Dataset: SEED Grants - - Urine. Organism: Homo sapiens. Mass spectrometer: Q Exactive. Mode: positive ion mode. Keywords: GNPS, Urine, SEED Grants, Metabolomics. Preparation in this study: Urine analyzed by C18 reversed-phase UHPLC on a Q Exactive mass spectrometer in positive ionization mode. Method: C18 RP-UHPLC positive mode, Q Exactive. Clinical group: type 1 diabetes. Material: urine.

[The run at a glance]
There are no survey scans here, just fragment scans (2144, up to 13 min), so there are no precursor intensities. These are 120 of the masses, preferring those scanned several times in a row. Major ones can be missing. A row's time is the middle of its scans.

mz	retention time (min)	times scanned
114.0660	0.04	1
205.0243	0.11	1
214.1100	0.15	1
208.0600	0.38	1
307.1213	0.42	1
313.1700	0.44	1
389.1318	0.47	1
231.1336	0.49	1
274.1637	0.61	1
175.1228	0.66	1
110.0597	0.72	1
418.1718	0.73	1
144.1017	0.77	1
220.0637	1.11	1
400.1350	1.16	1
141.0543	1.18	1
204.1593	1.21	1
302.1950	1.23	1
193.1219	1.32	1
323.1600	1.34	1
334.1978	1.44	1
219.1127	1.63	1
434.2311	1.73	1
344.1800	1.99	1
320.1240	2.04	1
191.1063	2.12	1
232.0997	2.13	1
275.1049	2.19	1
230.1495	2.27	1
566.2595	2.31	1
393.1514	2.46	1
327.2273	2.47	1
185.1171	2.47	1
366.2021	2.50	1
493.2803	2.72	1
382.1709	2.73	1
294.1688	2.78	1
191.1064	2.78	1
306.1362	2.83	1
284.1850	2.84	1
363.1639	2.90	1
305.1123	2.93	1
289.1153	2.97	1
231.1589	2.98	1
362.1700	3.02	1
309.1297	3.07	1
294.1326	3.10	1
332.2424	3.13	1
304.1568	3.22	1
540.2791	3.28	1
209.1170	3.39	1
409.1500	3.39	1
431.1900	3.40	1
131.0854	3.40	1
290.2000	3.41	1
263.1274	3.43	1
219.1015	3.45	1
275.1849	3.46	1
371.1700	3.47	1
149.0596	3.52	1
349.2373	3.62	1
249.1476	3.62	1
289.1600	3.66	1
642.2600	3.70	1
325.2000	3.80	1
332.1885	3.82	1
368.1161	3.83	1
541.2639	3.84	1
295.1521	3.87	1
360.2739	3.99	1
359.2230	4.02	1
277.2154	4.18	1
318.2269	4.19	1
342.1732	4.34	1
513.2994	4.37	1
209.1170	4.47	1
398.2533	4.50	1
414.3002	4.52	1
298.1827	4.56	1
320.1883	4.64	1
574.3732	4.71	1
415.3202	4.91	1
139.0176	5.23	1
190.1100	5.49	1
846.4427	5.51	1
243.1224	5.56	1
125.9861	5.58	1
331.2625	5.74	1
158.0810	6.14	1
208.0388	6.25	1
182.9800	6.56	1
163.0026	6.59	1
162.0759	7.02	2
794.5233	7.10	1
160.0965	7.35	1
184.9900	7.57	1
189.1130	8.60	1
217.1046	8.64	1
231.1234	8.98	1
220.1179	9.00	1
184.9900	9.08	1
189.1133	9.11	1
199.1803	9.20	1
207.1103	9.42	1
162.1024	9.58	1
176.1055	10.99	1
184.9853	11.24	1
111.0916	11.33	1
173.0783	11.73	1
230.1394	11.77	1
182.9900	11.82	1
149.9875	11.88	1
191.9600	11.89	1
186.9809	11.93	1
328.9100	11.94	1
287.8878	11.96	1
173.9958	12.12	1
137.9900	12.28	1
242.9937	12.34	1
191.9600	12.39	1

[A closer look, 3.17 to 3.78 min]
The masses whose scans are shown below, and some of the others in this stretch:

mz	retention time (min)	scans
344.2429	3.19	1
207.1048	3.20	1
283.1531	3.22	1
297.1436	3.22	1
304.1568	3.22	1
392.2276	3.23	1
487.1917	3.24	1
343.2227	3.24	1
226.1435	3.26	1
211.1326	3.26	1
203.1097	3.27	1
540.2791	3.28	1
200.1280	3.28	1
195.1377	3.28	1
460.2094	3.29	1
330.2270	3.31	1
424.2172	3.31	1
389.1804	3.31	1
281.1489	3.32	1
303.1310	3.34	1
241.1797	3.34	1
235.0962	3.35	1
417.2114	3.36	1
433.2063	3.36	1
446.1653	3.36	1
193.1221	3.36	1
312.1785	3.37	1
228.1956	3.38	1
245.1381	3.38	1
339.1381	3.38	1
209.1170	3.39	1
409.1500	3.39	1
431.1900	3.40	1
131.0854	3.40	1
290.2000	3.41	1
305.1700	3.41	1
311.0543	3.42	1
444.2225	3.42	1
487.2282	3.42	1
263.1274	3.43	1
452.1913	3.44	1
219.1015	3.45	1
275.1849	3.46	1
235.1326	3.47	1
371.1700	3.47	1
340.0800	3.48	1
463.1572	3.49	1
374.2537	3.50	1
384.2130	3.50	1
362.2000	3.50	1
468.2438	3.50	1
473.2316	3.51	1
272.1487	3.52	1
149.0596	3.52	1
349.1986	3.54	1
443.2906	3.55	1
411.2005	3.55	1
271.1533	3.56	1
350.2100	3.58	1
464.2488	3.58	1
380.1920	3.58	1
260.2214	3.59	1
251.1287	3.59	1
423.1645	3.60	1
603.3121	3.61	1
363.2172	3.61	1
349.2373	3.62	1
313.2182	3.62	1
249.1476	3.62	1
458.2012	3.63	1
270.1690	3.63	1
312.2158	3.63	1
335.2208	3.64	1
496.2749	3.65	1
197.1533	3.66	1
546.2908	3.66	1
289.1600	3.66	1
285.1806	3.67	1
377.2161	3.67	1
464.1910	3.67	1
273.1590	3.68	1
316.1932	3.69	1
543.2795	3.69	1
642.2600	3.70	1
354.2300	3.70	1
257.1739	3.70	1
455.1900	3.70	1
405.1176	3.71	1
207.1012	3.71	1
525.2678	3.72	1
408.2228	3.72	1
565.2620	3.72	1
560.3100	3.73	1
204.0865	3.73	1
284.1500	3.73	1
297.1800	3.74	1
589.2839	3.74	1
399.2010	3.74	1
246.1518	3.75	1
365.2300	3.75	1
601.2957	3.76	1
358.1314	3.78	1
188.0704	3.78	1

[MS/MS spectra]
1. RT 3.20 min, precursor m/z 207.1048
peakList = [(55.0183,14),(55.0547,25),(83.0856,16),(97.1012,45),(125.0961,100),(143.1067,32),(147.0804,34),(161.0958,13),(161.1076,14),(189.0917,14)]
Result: Ion C9H19O3S+, likely [M+H]+ of C9H18O3S; structure open. (p = 0.95).
Fragment ions:
143.1067 C8H15O2+ (CH4OS lost)
125.0961 C8H13O+
97.1012 C7H13+
83.0856 C6H11+
55.0547 C4H7+
55.0183 C3H3O+
Chance of each structure for C9H18O3S [M+H]+:
C[S+]([O-])CCCCCCCC(=O)O (in silico) (12%)
something else (88%)

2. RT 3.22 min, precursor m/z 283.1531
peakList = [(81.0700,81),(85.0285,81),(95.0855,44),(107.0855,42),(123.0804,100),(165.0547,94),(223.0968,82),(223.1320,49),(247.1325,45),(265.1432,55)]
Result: Ion formula C15H23O5+; adduct and structure open. (p = 0.91).
Fragment ions:
265.1432 C15H21O4+ (H2O lost)
247.1325 C15H19O3+ (2 H2O lost)
223.1320 C13H19O3+ (C2H4O2 lost)
223.0968 C12H15O4+ (C3H8O lost)
165.0547 C9H9O3+
123.0804 C8H11O+
107.0855 C8H11+
95.0855 C7H11+
85.0285 C4H5O2+
81.0700 C6H9+

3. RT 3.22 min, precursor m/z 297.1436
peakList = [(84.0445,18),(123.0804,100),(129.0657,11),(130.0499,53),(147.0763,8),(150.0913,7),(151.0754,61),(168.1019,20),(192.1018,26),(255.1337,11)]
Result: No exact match. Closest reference: a known compound, NC(=O)CCC(NC(=O)CCc1ccccc1)C(=O)O ([M+H]+ 279.1339), shifted by +18.0106 (+H2O). That gives C14H21N2O5+. The link is tentative.
Fragment ions:
168.1019 C9H14NO2+
151.0754 C9H11O2+
150.0913 C9H12NO+
147.0763 C5H11N2O3+
130.0499 C5H8NO3+
129.0657 C5H9N2O2+
123.0804 C8H11O+
84.0445 C4H6NO+

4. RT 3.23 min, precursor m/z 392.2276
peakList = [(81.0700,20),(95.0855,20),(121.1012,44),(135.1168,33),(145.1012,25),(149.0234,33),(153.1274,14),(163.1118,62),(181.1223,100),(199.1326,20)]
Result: Ion C18H34NO8+, likely [M+NH4]+ of C18H30O8; structure open. (p = 0.98).
Fragment ions:
199.1326 C11H19O3+
181.1223 C11H17O2+
163.1118 C11H15O+
153.1274 C10H17O+
149.0234 C8H5O3+
145.1012 C11H13+
135.1168 C10H15+
121.1012 C9H13+
95.0855 C7H11+
81.0700 C6H9+

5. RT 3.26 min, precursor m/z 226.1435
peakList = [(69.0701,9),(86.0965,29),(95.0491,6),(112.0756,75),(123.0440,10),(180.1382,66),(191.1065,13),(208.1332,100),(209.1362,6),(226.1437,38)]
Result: Ion C12H20NO3+, likely [M+H]+ of C12H19NO3; structure open. (p = 0.98).
Fragment ions:
226.1437 C12H20NO3+ (precursor)
208.1332 C12H18NO2+ (H2O lost)
191.1065 C12H15O2+ (H2O + NH3 lost)
180.1382 C11H18NO+ (CH2O2 lost)
123.0440 C7H7O2+
112.0756 C6H10NO+
95.0491 C6H7O+
86.0965 C5H12N+
69.0701 C5H9+

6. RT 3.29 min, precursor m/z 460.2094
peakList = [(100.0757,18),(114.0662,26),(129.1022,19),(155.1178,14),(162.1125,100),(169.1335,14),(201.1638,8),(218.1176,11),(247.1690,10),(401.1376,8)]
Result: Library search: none. Ranked ion formulas (unconfirmed): C20H34N3O7S+, score 0.10. Small ions: 169.1335 C9H17N2O+, 162.1125 C7H16NO3+, 155.1178 C8H15N2O+, 129.1022 C6H13N2O+, 114.0662 C4H8N3O+, 100.0757 C5H10NO+.

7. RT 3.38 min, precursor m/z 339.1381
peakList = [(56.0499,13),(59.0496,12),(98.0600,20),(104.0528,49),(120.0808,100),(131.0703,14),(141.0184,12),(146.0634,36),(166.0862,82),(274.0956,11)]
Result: Likely N-acetyl-methionyl-phenylalanine, CSCCC(NC(C)=O)C(=O)NC(Cc1ccccc1)C(=O)O or a close isomer (C16H22N2O4S, [M+H]+). (p = 0.75). Likely class: Carboxylic acids and derivatives.
Fragment ions:
166.0862 C9H12NO2+
146.0634 C6H12NOS+
141.0184 C6H5O4+
131.0703 C6H11O3+
120.0808 C8H10N+
104.0528 C4H10NS+
98.0600 C5H8NO+
59.0496 C3H7O+
56.0499 C3H6N+

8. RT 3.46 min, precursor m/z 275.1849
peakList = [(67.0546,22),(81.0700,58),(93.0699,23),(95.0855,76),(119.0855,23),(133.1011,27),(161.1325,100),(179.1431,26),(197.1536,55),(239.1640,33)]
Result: Ion C14H27O5+, likely [M+H]+ of C14H26O5; structure open. (p = 0.99).
Fragment ions:
239.1640 C14H23O3+ (2 H2O lost)
197.1536 C12H21O2+ (C2H6O3 lost)
179.1431 C12H19O+
161.1325 C12H17+
133.1011 C10H13+
119.0855 C9H11+
95.0855 C7H11+
93.0699 C7H9+
81.0700 C6H9+
67.0546 C5H7+

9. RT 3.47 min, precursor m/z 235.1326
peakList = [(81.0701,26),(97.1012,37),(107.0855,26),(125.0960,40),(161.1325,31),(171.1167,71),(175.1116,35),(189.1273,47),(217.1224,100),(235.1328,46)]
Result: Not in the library, but it fragments like parthenolide (C=C1C(=O)OC2C1CCC(C)=CCCC1(C)OC21) offset by -14.0157 = -CH2. So [M+H]+ of C14H18O3. The link is tentative.
Fragment ions:
235.1328 C14H19O3+ (precursor)
217.1224 C14H17O2+ (H2O lost)
189.1273 C13H17O+ (CH2O2 lost)
175.1116 C12H15O+ (C2H4O2 lost)
171.1167 C13H15+ (CH2O2 + H2O lost)
161.1325 C12H17+ (C2H2O3 lost)
107.0855 C8H11+
81.0701 C6H9+

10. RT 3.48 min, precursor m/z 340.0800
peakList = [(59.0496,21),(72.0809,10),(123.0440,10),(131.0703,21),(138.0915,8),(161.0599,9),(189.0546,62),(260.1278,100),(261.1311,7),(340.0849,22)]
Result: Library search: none. No formula scored well. Small ions: 138.0915 C8H12NO+, 131.0703 C6H11O3+, 123.0440 C7H7O2+, 72.0809 C4H10N+, 59.0496 C3H7O+.

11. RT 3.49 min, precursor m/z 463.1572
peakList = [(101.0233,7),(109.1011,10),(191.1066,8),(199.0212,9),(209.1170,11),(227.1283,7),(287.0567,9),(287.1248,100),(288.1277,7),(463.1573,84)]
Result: Ion C21H28NaO10+, likely [M+Na]+ of C21H28O10; structure open. (p = 0.96).
Fragment ions:
463.1573 C21H28NaO10+ (precursor)
287.1248 C15H20NaO4+
227.1283 C12H19O4+
209.1170 C12H17O3+
199.0212 C6H8NaO6+
191.1066 C12H15O2+
109.1011 C8H13+
101.0233 C4H5O3+

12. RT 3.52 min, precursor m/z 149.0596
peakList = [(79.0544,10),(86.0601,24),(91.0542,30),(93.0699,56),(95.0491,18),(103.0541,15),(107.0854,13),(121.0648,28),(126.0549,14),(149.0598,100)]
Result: Ion formula C9H9O2+; adduct and structure open. (p = 0.99).
Fragment ions:
149.0598 C9H9O2+ (precursor)
121.0648 C8H9O+ (CO lost)
103.0541 C8H7+ (CH2O2 lost)
95.0491 C6H7O+ (C3H2O lost)
93.0699 C7H9+ (C2O2 lost)
91.0542 C7H7+ (C2H2O2 lost)
79.0544 C6H7+ (C3H2O2 lost)

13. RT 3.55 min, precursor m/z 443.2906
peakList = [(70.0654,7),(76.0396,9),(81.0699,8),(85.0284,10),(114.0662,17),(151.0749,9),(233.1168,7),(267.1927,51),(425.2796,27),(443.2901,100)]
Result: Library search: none. No formula scored well. Neutral losses: H2O to 425.2796. Small ions: 114.0662 C4H8N3O+, 85.0284 C4H5O2+, 81.0699 C6H9+, 76.0396 C2H6NO2+, 70.0654 C4H8N+.

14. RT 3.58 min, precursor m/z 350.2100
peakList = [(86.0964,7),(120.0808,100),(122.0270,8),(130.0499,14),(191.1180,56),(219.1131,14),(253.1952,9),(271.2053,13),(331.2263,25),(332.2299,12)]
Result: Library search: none. No formula scored well. Small ions: 130.0499 C5H8NO3+, 120.0808 C8H10N+, 86.0964 C5H12N+. Possible markers: 120.0808 (phenylalanine immonium).

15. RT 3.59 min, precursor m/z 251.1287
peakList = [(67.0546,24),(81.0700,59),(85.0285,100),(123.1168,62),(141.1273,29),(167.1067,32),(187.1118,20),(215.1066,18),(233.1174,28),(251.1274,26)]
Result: Ion formula C14H19O4+; adduct and structure open. (p = 1.00).
Fragment ions:
251.1274 C14H19O4+ (precursor)
233.1174 C14H17O3+ (H2O lost)
215.1066 C14H15O2+ (2 H2O lost)
187.1118 C13H15O+ (CH2O2 + H2O lost)
167.1067 C10H15O2+ (C4H4O2 lost)
123.1168 C9H15+
85.0285 C4H5O2+
81.0700 C6H9+
67.0546 C5H7+

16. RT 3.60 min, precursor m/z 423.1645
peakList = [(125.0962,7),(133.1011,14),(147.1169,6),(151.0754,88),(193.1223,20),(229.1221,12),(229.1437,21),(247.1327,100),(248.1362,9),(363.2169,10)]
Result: Ion formula C21H27O9+; adduct and structure open. (p = 0.98).
Fragment ions:
247.1327 C15H19O3+
229.1437 C12H21O4+
229.1221 C15H17O2+
193.1223 C12H17O2+
151.0754 C9H11O2+
147.1169 C11H15+
133.1011 C10H13+
125.0962 C8H13O+

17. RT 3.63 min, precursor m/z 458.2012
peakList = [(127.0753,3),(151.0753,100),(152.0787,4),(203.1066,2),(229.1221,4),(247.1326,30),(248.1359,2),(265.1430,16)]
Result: Ion C21H32NO10+, likely [M+NH4]+ of C21H28O10; structure open. (p = 1.00). Likely class: Organooxygen compounds.
Fragment ions:
265.1430 C15H21O4+
247.1326 C15H19O3+
151.0753 C9H11O2+
Chance of each structure for C21H28O10 [M+NH4]+:
gamma-CEHC glucuronide, Cc1c(OC2OC(C(=O)O)C(O)C(O)C2O)cc2c(c1C)OC(C)(CCC(=O)O)CC2 (45%)
something else (55%)

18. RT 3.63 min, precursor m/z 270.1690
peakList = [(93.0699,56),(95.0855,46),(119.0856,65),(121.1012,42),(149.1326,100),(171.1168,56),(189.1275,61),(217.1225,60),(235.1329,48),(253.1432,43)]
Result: Ion formula C14H24NO4+; adduct and structure open. (p = 0.96).
Fragment ions:
253.1432 C14H21O4+ (NH3 lost)
235.1329 C14H19O3+ (H2O + NH3 lost)
217.1225 C14H17O2+ (2 H2O + NH3 lost)
189.1275 C13H17O+
171.1168 C13H15+
149.1326 C11H17+
121.1012 C9H13+
119.0856 C9H11+
95.0855 C7H11+
93.0699 C7H9+

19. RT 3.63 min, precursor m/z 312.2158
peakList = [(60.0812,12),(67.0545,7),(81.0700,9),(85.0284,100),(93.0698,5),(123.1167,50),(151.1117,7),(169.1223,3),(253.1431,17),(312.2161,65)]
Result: [M+H]+ of CAR 10:2, C17H29NO4 (rule-based lipid annotation). Double-bond position and branching are not determined.
Fragment ions:
312.2161 C17H30NO4+ (precursor)
253.1431 C14H21O4+ (C3H9N lost)
151.1117 C10H15O+
123.1167 C9H15+
93.0698 C7H9+
85.0284 C4H5O2+
81.0700 C6H9+
67.0545 C5H7+
60.0812 C3H10N+

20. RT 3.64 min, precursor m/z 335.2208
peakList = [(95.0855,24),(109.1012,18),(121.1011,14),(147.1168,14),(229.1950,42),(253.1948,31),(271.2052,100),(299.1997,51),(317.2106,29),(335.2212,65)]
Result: Ion formula C20H31O4+; adduct and structure open. (p = 1.00).
Fragment ions:
335.2212 C20H31O4+ (precursor)
317.2106 C20H29O3+ (H2O lost)
299.1997 C20H27O2+ (2 H2O lost)
271.2052 C19H27O+ (CH2O2 + H2O lost)
253.1948 C19H25+
229.1950 C17H25+
147.1168 C11H15+
121.1011 C9H13+
109.1012 C8H13+
95.0855 C7H11+

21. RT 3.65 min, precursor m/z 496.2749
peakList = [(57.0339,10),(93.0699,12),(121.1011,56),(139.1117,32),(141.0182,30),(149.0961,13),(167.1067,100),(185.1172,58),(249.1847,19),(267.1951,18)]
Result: Ion C22H42NO11+, likely [M+NH4]+ of C22H38O11; structure open. (p = 0.98).
Fragment ions:
267.1951 C16H27O3+
249.1847 C16H25O2+
185.1172 C10H17O3+
167.1067 C10H15O2+
149.0961 C10H13O+
141.0182 C6H5O4+
139.1117 C9H15O+
121.1011 C9H13+
93.0699 C7H9+
57.0339 C3H5O+

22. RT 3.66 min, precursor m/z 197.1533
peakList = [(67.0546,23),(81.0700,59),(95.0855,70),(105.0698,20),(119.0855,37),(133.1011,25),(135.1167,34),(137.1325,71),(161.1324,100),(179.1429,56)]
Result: Ion formula C12H21O2+; adduct and structure open. (p = 1.00).
Fragment ions:
179.1429 C12H19O+ (H2O lost)
161.1324 C12H17+ (2 H2O lost)
137.1325 C10H17+ (C2H4O2 lost)
135.1167 C10H15+ (C2H6O2 lost)
133.1011 C10H13+
119.0855 C9H11+
105.0698 C8H9+
95.0855 C7H11+
81.0700 C6H9+
67.0546 C5H7+

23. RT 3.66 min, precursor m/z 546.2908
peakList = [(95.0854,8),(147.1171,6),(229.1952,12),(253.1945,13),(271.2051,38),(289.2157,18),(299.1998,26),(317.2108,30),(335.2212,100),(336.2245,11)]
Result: Ion C26H44NO11+, likely [M+NH4]+ of C26H40O11; structure open. (p = 0.99).
Fragment ions:
335.2212 C20H31O4+
317.2108 C20H29O3+
299.1998 C20H27O2+
289.2157 C19H29O2+
271.2051 C19H27O+
253.1945 C19H25+
229.1952 C17H25+
147.1171 C11H15+
95.0854 C7H11+

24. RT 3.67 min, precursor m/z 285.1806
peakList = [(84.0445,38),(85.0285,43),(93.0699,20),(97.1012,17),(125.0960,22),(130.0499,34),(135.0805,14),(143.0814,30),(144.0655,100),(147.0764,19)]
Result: Ion C14H25N2O4+, likely [M+H]+ of C14H24N2O4; structure open. (p = 0.73).
Fragment ions:
147.0764 C5H11N2O3+
144.0655 C6H10NO3+
143.0814 C6H11N2O2+
135.0805 C9H11O+
130.0499 C5H8NO3+
125.0960 C8H13O+
97.1012 C7H13+
93.0699 C7H9+
85.0285 C4H5O2+
84.0445 C4H6NO+

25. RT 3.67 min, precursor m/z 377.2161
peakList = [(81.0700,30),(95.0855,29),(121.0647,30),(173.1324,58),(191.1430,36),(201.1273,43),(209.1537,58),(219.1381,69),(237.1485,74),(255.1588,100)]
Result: Ion C18H33O8+, likely [M+H]+ of C18H32O8; structure open. (p = 0.98).
Fragment ions:
255.1588 C14H23O4+
209.1537 C13H21O2+
201.1273 C14H17O+
191.1430 C13H19O+
173.1324 C13H17+
121.0647 C8H9O+
95.0855 C7H11+
81.0700 C6H9+

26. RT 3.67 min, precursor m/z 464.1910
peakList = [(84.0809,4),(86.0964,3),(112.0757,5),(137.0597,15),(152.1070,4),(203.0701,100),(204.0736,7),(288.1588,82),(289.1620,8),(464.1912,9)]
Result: Ion C23H30NO9+, likely [M+H]+ of C23H29NO9; structure open. (p = 0.99). Likely class: Organooxygen compounds.
Fragment ions:
464.1912 C23H30NO9+ (precursor)
288.1588 C17H22NO3+
203.0701 C12H11O3+
152.1070 C9H14NO+
137.0597 C8H9O2+
112.0757 C6H10NO+
Chance of each structure for C23H29NO9 [M+H]+:
COc1cc(C=CC=CC(=O)N2CCCCC2)ccc1OC1OC(C(=O)O)C(O)C(O)C1O (in silico) (21%)
COc1ccc(C=CC=CC(=O)N2CCCCC2)cc1OC1OC(C(=O)O)C(O)C(O)C1O (in silico) (3%)
something else (76%)

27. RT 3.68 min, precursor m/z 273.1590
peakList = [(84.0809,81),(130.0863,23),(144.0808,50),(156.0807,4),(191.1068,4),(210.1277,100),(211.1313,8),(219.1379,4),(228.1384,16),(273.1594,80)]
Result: Ion C16H21N2O2+, likely [M+H]+ of C16H20N2O2; structure open. (p = 0.93). Likely class: Carboxylic acids and derivatives.
Fragment ions:
273.1594 C16H21N2O2+ (precursor)
228.1384 C15H18NO+ (CH3NO lost)
210.1277 C15H16N+ (CH5NO2 lost)
156.0807 C11H10N+
144.0808 C10H10N+
130.0863 C6H12NO2+
84.0809 C5H10N+

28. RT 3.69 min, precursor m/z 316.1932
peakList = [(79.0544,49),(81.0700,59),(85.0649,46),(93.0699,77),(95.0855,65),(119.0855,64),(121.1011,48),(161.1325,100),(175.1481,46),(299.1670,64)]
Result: Best ion formula, uncertain: C16H30NO3S+. (p = 0.78).
Fragment ions:
299.1670 C16H27O3S+ (NH3 lost)
175.1481 C13H19+
161.1325 C12H17+
121.1011 C9H13+
119.0855 C9H11+
95.0855 C7H11+
93.0699 C7H9+
85.0649 C5H9O+
81.0700 C6H9+
79.0544 C6H7+

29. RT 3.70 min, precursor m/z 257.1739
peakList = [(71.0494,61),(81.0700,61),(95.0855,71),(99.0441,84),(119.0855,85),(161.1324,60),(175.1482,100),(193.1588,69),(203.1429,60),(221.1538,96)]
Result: Ion formula C14H25O4+; adduct and structure open. (p = 0.99).
Fragment ions:
221.1538 C14H21O2+ (2 H2O lost)
203.1429 C14H19O+ (3 H2O lost)
193.1588 C13H21O+ (CH2O2 + H2O lost)
175.1482 C13H19+
161.1324 C12H17+
119.0855 C9H11+
99.0441 C5H7O2+
95.0855 C7H11+
81.0700 C6H9+
71.0494 C4H7O+

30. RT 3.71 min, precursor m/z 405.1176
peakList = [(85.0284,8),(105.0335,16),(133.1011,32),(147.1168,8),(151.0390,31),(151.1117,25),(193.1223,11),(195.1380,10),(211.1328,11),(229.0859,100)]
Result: Ion C20H21O9+, likely [M+H]+ of C20H20O9; structure open. (p = 0.98).
Fragment ions:
229.0859 C14H13O3+
193.1223 C12H17O2+
151.1117 C10H15O+
151.0390 C8H7O3+
147.1168 C11H15+
133.1011 C10H13+
105.0335 C7H5O+
85.0284 C4H5O2+
Chance of each structure for C20H20O9 [M+H]+:
COc1ccc(C(=O)c2ccccc2)c(OC2OC(C(=O)O)C(O)C(O)C2O)c1 (in silico) (18%)
something else (82%)

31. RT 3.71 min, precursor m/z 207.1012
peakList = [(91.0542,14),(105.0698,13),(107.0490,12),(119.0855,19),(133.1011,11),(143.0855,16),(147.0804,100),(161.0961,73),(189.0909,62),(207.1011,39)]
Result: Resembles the [M+H]+ spectrum of 7,8-dihydroxy-3,5,7-trimethyl-8H-isochromen-6-one (CC1=CC2=C(C)C(=O)C(C)(O)C(O)C2=CO1, m/z 223.0965); the precursor differs by -O. Formula C12H14O3, [M+H]+. The scaffold is a hypothesis.
Fragment ions:
207.1011 C12H15O3+ (precursor)
189.0909 C12H13O2+ (H2O lost)
161.0961 C11H13O+ (CH2O2 lost)
147.0804 C10H11O+ (C2H4O2 lost)
143.0855 C11H11+ (CH2O2 + H2O lost)
133.1011 C10H13+ (C2H2O3 lost)
119.0855 C9H11+ (C3H4O3 lost)
107.0490 C7H7O+
105.0698 C8H9+
91.0542 C7H7+

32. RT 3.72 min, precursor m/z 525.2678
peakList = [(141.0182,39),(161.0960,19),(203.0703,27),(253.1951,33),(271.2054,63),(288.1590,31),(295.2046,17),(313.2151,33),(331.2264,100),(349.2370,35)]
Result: Ion C27H41O10+, likely [M+H]+ of C27H40O10; structure open. (p = 0.91). Likely class: Steroids and steroid derivatives.
Fragment ions:
349.2370 C21H33O4+
331.2264 C21H31O3+
313.2151 C21H29O2+
295.2046 C21H27O+
271.2054 C19H27O+
253.1951 C19H25+
203.0703 C12H11O3+
161.0960 C11H13O+
141.0182 C6H5O4+
Chance of each structure:
CC12CC(=O)C3C(CCC4CC(OC5OC(C(=O)O)C(O)C(O)C5O)CCC43C)C1CCC2C(=O)CO as [M+H]+ (17%)
Cortolone-3-glucuronide, CC12CC(OC3OC(C(=O)O)C(O)C(O)C3O)CCC1CCC1C2C(=O)CC2(C)C1CCC2(O)C(O)CO as [M+H-H2O]+ (11%)
CC12CC(=O)C3C(CCC4CC(O)CCC43C)C1CCC2C(=O)COC1OC(C(=O)O)C(O)C(O)C1O as [M+H]+ (10%)
something else (62%)

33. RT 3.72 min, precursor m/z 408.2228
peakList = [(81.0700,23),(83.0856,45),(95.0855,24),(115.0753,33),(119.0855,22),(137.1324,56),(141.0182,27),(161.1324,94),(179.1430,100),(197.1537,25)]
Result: Ion formula C18H34NO9+; adduct and structure open. (p = 0.97).
Fragment ions:
197.1537 C12H21O2+
179.1430 C12H19O+
161.1324 C12H17+
141.0182 C6H5O4+
137.1324 C10H17+
119.0855 C9H11+
115.0753 C6H11O2+
95.0855 C7H11+
83.0856 C6H11+
81.0700 C6H9+

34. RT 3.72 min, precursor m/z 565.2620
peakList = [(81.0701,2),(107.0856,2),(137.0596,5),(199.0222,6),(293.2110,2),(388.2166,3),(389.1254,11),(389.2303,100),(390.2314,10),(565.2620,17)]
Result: Ion C27H42NaO11+, likely [M+Na]+ of C27H42O11; structure open. (p = 0.96). Likely class: Steroids and steroid derivatives.
Fragment ions:
565.2620 C27H42NaO11+ (precursor)
389.2303 C21H34NaO5+
137.0596 C8H9O2+
Chance of each structure for C27H42O11 [M+Na]+:
Cortolone-3-glucuronide, CC12CC(OC3OC(C(=O)O)C(O)C(O)C3O)CCC1CCC1C2C(=O)CC2(C)C1CCC2(O)C(O)CO (21%)
CC12CCC(O)CC1CCC1C2C(O)CC2(C)C1CCC2(O)C(=O)COC1OC(C(=O)O)C(O)C(O)C1O (11%)
CC12CCC(OC3OC(C(=O)O)C(O)C(O)C3O)CC1CCC1C2C(O)CC2(C)C1CCC2(O)C(=O)CO (8%)
CC12CC(=O)C(OC3OC(C(=O)O)C(O)C(O)C3O)CC1CCC1C2C(O)CC2(C)C1CCC2(O)CCO (5%)
something else (55%)

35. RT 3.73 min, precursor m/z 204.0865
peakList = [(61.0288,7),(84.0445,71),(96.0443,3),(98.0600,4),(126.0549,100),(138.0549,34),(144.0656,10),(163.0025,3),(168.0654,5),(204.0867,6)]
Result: Ion formula C8H14NO5+; adduct and structure open. (p = 1.00). Likely class: Organooxygen compounds.
Fragment ions:
204.0867 C8H14NO5+ (precursor)
168.0654 C8H10NO3+ (2 H2O lost)
144.0656 C6H10NO3+ (C2H4O2 lost)
138.0549 C7H8NO2+
126.0549 C6H8NO2+ (C2H6O3 lost)
84.0445 C4H6NO+
61.0288 C2H5O2+

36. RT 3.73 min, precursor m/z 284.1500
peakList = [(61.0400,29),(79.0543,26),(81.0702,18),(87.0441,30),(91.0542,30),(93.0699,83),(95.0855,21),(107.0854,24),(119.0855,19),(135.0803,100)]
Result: Best ion formula, uncertain: C14H22NO5+. Another ion of the same compound would help confirm this. (p = 0.84).
Fragment ions:
135.0803 C9H11O+
119.0855 C9H11+
107.0854 C8H11+
95.0855 C7H11+
93.0699 C7H9+
91.0542 C7H7+
87.0441 C4H7O2+
81.0702 C6H9+
79.0543 C6H7+

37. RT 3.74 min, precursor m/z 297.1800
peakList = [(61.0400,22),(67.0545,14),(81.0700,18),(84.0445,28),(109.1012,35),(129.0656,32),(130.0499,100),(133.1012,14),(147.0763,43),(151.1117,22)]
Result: Ion C15H25N2O4+, likely [M+H]+ of C15H24N2O4; structure open. (p = 0.84). Likely class: Carboxylic acids and derivatives.
Fragment ions:
151.1117 C10H15O+
147.0763 C5H11N2O3+
133.1012 C10H13+
130.0499 C5H8NO3+
129.0656 C5H9N2O2+
109.1012 C8H13+
84.0445 C4H6NO+
81.0700 C6H9+
67.0545 C5H7+

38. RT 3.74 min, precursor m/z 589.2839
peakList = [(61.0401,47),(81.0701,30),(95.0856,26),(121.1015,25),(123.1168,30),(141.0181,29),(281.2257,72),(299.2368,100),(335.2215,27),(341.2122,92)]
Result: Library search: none. No formula scored well. Small ions: 123.1168 C9H15+, 121.1015 C9H13+, 95.0856 C7H11+, 81.0701 C6H9+.

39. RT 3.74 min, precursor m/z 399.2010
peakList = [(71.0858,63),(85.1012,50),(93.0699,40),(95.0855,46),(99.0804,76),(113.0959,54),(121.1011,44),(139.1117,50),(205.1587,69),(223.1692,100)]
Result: Ion formula C20H31O8+; adduct and structure open. (p = 0.93).
Fragment ions:
223.1692 C14H23O2+
205.1587 C14H21O+
139.1117 C9H15O+
121.1011 C9H13+
113.0959 C7H13O+
99.0804 C6H11O+
95.0855 C7H11+
93.0699 C7H9+
85.1012 C6H13+
71.0858 C5H11+

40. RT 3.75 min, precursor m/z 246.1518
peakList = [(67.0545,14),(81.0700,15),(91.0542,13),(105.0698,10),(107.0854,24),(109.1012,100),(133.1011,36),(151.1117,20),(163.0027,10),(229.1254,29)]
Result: Ion formula C12H24NO2S+; adduct and structure open. (p = 0.97).
Fragment ions:
229.1254 C12H21O2S+ (NH3 lost)
151.1117 C10H15O+
133.1011 C10H13+
109.1012 C8H13+
107.0854 C8H11+
105.0698 C8H9+
91.0542 C7H7+
81.0700 C6H9+
67.0545 C5H7+

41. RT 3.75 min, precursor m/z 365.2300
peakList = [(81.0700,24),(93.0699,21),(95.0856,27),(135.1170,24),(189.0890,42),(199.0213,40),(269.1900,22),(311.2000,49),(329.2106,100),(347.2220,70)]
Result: Tentatively Tetrahydrocortisone, CC12CCC(O)CC1CCC1C2C(=O)CC2(C)C1CCC2(O)C(=O)CO or a related isomer (C21H32O5, [M+H]+). (p = 0.61). Likely class: Steroids and steroid derivatives.
Fragment ions:
347.2220 C21H31O4+ (H2O lost)
329.2106 C21H29O3+ (2 H2O lost)
311.2000 C21H27O2+ (3 H2O lost)
269.1900 C19H25O+
135.1170 C10H15+
95.0856 C7H11+
93.0699 C7H9+
81.0700 C6H9+
Chance of each structure for C21H32O5 [M+H]+:
Tetrahydrocortisone, CC12CCC(O)CC1CCC1C2C(=O)CC2(C)C1CCC2(O)C(=O)CO (41%)
18-Hydroxy-11-dehydrotetrahydrocorticosterone, CC12CCC(O)CC1CCC1C2C(=O)CC2(CO)C(C(=O)CO)CCC12 (9%)
CC12C=CC(=O)CC1CCC1C2CCC2(C)C1C(O)CC2(O)C(O)CO (4%)
CC12C(=CC(=O)CC1O)CCC1C2CCC2(C)C1CCC2(O)C(O)CO (4%)
something else (42%)

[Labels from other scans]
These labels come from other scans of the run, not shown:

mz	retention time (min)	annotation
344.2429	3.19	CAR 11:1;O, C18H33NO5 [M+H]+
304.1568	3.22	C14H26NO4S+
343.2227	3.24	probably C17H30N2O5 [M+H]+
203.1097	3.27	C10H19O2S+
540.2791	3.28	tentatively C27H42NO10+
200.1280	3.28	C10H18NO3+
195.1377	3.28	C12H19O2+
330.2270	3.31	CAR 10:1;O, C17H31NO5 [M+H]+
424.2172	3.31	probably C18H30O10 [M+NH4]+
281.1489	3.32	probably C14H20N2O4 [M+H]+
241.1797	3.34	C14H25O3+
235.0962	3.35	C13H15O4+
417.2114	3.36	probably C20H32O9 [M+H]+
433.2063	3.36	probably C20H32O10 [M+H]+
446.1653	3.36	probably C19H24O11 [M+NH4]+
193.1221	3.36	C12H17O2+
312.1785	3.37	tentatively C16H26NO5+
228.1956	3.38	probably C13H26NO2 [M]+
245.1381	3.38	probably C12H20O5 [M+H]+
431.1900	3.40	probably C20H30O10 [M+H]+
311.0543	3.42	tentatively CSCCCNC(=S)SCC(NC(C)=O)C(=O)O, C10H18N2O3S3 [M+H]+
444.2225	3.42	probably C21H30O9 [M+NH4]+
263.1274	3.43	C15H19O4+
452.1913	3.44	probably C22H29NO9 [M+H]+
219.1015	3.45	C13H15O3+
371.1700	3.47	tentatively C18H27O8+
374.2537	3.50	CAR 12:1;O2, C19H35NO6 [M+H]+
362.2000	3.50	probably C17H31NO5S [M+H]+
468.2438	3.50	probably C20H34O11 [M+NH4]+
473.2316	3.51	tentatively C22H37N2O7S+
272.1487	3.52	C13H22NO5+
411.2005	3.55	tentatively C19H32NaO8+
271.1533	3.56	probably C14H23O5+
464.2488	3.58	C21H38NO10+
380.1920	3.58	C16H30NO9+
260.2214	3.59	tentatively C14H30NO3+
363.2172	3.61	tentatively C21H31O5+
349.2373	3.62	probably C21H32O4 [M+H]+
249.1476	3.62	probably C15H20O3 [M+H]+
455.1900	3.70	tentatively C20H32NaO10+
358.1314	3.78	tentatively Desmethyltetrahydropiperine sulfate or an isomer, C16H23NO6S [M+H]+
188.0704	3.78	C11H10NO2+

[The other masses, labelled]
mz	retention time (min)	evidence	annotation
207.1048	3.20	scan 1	probably C9H18O3S [M+H]+
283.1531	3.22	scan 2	C15H23O5+
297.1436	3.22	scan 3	C14H21N2O5+
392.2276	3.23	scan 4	probably C18H30O8 [M+NH4]+
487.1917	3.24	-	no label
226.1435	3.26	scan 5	probably C12H19NO3 [M+H]+
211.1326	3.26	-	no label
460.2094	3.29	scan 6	no label
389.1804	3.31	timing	probably [M+H-H2O]+ of the molecule that gives 424.2172 (C18H30O10)
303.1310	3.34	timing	probably [M+Na]+ of the molecule that gives 281.1489 (C14H20N2O4)
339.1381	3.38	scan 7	likely N-acetyl-methionyl-phenylalanine or an isomer, C16H22N2O4S [M+H]+
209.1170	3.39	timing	probably [M+H-2H2O]+ of the molecule that gives 245.1381 (C12H20O5)
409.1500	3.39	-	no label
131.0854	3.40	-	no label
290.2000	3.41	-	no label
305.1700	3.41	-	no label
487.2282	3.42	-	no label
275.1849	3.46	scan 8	probably C14H26O5 [M+H]+
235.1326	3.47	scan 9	probably C14H18O3 [M+H]+
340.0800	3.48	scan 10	no label
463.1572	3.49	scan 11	probably C21H28O10 [M+Na]+
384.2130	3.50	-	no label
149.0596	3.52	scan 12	C9H9O2+
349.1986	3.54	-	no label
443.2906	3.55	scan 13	no label
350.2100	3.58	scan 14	no label
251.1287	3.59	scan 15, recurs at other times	C14H19O4+ (perhaps background, or a peak's tail)
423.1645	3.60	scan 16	C21H27O9+
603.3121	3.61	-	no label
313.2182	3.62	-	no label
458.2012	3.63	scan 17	probably C21H28O10 [M+NH4]+
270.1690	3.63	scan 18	C14H24NO4+
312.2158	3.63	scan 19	CAR 10:2, C17H29NO4 [M+H]+
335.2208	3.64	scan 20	C20H31O4+
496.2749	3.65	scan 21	probably C22H38O11 [M+NH4]+
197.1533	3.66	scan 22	C12H21O2+
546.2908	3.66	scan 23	probably C26H40O11 [M+NH4]+
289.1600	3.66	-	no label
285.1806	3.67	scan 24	probably C14H24N2O4 [M+H]+
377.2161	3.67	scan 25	probably C18H32O8 [M+H]+
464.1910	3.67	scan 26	probably C23H29NO9 [M+H]+
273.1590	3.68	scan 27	probably C16H20N2O2 [M+H]+
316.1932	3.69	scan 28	tentatively C16H30NO3S+
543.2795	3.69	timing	probably [M+H]+ of the molecule that gives 565.2620 (C27H42O11)
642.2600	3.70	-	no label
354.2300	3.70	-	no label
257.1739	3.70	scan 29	C14H25O4+
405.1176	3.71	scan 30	probably C20H20O9 [M+H]+
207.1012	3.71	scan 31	probably C12H14O3 [M+H]+
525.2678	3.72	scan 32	probably C27H40O10 [M+H]+
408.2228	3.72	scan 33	C18H34NO9+
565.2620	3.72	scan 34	probably C27H42O11 [M+Na]+
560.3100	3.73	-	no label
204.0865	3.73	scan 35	C8H14NO5+
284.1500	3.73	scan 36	tentatively C14H22NO5+
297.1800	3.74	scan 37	probably C15H24N2O4 [M+H]+
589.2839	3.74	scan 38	no label
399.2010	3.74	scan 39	C20H31O8+
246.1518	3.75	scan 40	C12H24NO2S+
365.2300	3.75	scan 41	tentatively Tetrahydrocortisone or an isomer, C21H32O5 [M+H]+
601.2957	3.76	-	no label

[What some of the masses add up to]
- At 3.31 min, 2 masses probably come from one molecule, C18H30O10: 424.2172 [M+NH4]+ and 389.1804 [M+H-H2O]+.
- At 3.32 min, 2 masses probably come from one molecule, C14H20N2O4: 281.1489 [M+H]+ and 303.1310 [M+Na]+.
- At 3.38 min, 2 masses probably come from one molecule, C12H20O5: 245.1381 [M+H]+ and 209.1170 [M+H-2H2O]+.
- At 3.72 min, 2 masses probably come from one molecule, C27H42O11: 565.2620 [M+Na]+ and 543.2795 [M+H]+.